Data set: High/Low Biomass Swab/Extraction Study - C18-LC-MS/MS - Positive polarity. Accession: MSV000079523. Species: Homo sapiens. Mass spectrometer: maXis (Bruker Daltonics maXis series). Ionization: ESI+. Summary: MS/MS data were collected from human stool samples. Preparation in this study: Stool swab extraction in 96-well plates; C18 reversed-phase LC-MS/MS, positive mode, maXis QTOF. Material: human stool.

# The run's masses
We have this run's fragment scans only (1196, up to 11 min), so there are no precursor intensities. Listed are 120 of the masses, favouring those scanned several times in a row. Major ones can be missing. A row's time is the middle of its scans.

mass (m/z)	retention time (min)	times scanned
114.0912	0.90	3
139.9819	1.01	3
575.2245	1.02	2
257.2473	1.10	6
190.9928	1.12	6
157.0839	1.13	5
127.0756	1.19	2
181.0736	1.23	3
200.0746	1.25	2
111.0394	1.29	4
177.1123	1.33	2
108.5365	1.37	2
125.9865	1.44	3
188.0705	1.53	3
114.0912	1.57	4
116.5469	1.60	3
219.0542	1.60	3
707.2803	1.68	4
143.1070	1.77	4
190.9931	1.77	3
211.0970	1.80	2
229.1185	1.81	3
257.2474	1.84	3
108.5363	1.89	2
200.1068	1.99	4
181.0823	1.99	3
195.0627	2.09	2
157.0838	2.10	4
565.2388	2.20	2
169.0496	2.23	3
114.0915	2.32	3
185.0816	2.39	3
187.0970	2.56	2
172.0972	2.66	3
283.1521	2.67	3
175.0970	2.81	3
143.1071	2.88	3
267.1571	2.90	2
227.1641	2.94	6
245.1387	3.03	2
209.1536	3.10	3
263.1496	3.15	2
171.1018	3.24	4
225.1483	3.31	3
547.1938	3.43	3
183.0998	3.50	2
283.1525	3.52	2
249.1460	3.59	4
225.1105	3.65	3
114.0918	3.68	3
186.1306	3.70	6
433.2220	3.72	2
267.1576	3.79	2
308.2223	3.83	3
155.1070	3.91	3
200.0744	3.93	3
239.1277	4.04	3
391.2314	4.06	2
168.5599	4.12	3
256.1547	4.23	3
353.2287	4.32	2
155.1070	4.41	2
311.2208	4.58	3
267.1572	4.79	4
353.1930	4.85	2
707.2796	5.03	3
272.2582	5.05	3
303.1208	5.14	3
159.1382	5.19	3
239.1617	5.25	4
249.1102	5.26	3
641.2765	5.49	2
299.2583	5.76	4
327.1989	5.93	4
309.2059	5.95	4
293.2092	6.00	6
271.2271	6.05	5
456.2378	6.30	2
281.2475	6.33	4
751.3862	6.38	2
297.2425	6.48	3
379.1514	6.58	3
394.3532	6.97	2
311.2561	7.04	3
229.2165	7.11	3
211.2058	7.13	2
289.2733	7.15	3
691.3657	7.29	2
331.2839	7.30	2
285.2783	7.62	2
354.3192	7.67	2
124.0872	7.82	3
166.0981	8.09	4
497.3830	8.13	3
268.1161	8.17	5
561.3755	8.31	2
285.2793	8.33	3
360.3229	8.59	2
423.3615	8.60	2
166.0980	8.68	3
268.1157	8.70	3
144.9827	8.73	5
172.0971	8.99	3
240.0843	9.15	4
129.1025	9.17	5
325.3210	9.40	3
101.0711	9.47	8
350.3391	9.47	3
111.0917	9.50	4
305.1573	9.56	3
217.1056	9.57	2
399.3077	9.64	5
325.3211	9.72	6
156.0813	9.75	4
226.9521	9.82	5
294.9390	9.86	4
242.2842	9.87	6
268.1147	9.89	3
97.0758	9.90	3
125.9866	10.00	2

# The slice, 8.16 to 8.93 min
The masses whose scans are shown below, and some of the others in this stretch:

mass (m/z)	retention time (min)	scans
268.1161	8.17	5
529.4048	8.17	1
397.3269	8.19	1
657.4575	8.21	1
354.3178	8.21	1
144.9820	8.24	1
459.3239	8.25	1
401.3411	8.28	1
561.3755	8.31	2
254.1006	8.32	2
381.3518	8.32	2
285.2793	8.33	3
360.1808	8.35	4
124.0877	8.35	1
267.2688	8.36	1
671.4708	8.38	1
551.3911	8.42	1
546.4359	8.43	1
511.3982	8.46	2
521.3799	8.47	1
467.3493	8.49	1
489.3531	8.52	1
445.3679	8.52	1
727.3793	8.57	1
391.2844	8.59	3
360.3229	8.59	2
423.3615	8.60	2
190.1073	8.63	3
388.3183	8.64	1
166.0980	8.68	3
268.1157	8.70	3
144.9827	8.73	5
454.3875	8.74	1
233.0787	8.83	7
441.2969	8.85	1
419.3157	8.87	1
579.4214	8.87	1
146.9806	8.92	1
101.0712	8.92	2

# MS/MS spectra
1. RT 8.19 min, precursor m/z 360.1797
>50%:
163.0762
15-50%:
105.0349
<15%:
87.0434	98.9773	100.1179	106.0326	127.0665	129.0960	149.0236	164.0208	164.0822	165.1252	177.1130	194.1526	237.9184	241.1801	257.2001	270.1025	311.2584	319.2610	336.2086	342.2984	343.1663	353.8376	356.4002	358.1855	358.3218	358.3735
Best ion formula, uncertain: C20H26NO5+. This scan alone may not settle the call.
Peak formulas, by exact mass:
  87.0434: C4H7O2+
  105.0349: C7H5O+
  149.0236: C8H5O3+
  163.0762: C10H11O2+
  194.1526: C12H20NO+

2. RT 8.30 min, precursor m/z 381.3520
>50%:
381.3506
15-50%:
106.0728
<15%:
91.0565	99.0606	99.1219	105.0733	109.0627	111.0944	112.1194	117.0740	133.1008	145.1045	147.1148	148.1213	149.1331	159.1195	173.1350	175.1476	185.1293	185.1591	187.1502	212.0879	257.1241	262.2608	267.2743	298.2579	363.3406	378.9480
Ion formula C28H45+; adduct and structure open. This scan alone may not settle the call. Some main peaks are unassigned, so the spectrum may be mixed.

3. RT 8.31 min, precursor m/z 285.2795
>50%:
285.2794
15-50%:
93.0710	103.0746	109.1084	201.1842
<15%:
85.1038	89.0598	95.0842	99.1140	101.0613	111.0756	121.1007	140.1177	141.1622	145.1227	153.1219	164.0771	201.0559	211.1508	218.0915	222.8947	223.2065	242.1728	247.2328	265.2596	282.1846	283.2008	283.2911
Best ion formula, uncertain: C18H37O2+.

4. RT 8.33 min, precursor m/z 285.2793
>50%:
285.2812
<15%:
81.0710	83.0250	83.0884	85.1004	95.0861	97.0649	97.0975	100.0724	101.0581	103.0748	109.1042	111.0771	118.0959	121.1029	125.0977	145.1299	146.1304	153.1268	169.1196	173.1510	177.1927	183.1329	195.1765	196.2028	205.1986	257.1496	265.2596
Ion formula C18H37O2+; adduct and structure open.

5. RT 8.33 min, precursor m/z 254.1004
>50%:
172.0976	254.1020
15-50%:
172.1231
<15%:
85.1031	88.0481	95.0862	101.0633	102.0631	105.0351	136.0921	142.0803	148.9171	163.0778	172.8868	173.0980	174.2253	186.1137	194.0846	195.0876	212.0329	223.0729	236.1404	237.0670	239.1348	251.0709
Ion formula C10H17NNaO5+; adduct and structure open. This scan alone may not settle the call.

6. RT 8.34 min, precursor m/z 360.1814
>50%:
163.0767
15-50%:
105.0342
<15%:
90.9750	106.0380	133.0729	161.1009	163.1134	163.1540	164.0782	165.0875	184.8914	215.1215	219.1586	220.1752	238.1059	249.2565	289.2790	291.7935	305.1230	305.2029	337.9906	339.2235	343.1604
Best ion formula, uncertain: C20H26NO5+. This scan alone may not settle the call.
Peak formulas, by exact mass:
  105.0342: C7H5O+
  163.0767: C10H11O2+
  163.1134: C11H15O+
  238.1059: C12H16NO4+

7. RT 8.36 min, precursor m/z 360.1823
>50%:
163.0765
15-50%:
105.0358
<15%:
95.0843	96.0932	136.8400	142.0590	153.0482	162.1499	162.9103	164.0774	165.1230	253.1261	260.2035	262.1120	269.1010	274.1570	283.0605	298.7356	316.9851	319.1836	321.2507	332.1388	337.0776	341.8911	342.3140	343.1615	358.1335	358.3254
Best ion formula, uncertain: C20H26NO5+.
Peak formulas, by exact mass:
  95.0843: C7H11+
  162.1499: C8H20NO2+
  163.0765: C10H11O2+
  260.2035: C17H26NO+

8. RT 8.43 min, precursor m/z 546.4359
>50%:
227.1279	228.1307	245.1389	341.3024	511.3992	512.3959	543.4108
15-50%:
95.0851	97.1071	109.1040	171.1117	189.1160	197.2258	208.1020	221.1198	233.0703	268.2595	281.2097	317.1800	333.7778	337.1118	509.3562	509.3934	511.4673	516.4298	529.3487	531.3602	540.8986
Candidate ion formulas, none certain: C30H60NO7+ 0.29. Neutral losses: H2O + NH3 to 511.3992.

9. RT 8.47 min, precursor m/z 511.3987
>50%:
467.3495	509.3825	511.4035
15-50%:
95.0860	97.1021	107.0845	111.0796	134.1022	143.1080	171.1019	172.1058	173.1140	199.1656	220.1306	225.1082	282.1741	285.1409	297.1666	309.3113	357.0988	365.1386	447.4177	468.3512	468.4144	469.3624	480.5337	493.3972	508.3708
By mass alone: 143.1080 C8H15O2+, 97.1021 C7H13+, 95.0860 C7H11+.

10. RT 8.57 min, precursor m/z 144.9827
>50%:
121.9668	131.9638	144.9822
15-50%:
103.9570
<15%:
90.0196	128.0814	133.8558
Likely inorganic or metal-containing ion.

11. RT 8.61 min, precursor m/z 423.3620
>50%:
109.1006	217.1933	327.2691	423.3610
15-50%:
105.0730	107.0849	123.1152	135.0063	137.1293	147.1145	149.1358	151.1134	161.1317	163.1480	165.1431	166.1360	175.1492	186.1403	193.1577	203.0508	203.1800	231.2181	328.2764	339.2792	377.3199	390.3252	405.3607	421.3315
Best ion formula, uncertain: C30H47O+.

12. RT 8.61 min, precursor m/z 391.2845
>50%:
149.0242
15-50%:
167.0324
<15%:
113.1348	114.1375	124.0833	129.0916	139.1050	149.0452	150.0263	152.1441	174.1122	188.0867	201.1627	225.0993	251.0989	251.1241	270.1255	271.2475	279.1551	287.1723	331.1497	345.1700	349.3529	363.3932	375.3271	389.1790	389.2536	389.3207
C24H39O4+; most likely C24H38O4 as [M+H]+. No structure assigned.

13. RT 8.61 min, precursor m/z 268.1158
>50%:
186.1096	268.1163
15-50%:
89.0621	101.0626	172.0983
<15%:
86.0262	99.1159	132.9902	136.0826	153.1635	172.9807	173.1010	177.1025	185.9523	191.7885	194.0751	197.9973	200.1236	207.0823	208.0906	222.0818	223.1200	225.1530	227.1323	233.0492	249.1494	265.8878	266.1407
By mass alone: 99.1159 C7H15+.

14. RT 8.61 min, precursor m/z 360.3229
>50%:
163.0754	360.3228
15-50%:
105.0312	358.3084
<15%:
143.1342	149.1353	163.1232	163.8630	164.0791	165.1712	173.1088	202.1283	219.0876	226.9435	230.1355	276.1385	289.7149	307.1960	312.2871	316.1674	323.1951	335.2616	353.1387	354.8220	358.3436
Best ion formula, uncertain: C22H43NNaO+. Another ion of the same compound would help confirm this. Some main peaks are unassigned, so the spectrum may be mixed.

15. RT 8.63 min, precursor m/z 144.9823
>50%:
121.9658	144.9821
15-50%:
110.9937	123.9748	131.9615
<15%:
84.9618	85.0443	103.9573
Likely inorganic or metal-containing ion.

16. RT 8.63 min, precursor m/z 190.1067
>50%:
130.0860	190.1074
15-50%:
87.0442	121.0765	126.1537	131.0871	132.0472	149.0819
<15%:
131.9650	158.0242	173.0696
Ion formula C8H16NO4+; adduct and structure open. This scan alone may not settle the call.
Peak formulas, by exact mass:
  87.0442: C4H7O2+
  130.0860: C6H12NO2+
  149.0819: C6H13O4+
  190.1074: C8H16NO4+ (precursor)

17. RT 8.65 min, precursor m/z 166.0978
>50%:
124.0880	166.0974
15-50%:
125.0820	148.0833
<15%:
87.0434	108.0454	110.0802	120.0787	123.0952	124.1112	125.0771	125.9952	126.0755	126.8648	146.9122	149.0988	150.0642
Best ion formula, uncertain: C8H12N3O+. This scan alone may not settle the call.

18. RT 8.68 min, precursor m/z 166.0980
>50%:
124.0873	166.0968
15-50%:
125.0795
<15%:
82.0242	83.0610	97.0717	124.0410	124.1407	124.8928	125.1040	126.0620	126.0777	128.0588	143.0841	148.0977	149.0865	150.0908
Ion formula C8H12N3O+; adduct and structure open. This scan alone may not settle the call.

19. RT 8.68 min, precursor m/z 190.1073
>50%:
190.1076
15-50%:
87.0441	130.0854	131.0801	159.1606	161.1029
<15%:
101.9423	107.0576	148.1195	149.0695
Best ion formula, uncertain: C8H16NO4+.
Peak formulas, by exact mass:
  87.0441: C4H7O2+
  130.0854: C6H12NO2+
  190.1076: C8H16NO4+ (precursor)

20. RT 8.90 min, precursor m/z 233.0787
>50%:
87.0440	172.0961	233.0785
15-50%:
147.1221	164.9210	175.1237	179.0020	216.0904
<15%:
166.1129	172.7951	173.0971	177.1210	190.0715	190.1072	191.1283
Neutral losses: HNCO to 190.0715. By mass alone: 87.0440 C4H7O2+.

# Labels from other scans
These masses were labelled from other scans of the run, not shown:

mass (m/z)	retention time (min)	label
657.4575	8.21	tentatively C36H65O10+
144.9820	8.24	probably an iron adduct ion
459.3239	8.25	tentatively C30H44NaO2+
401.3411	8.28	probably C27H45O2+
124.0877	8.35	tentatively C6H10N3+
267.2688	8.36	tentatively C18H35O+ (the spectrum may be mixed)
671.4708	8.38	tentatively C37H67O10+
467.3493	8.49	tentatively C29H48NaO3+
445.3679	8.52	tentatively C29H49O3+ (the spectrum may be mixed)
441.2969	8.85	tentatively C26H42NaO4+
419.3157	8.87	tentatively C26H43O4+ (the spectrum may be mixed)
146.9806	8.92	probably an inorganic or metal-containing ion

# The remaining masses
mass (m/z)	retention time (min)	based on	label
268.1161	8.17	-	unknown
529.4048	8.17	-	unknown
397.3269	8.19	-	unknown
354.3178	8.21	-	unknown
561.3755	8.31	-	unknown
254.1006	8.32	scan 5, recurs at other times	probably C10H17NNaO5+ (perhaps background, or a peak's tail)
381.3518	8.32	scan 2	probably C28H45+ (the spectrum may be mixed)
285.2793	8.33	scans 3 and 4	tentatively C18H37O2+
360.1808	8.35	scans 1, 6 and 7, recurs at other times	tentatively C20H26NO5+ (perhaps background, or a peak's tail)
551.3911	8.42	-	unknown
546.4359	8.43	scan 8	unknown
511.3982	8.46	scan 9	unknown
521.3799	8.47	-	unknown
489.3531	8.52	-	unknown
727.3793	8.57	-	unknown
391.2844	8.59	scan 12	probably C24H38O4 [M+H]+
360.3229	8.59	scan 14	tentatively C22H43NNaO+ (the spectrum may be mixed)
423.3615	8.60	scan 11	tentatively C30H47O+
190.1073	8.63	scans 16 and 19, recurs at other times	probably C8H16NO4+ (perhaps background, or a peak's tail)
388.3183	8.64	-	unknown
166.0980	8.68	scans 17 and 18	tentatively C8H12N3O+
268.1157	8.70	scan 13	unknown
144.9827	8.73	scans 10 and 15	probably an inorganic or metal-containing ion
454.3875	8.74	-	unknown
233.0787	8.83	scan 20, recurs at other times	unknown (perhaps background, or a peak's tail)
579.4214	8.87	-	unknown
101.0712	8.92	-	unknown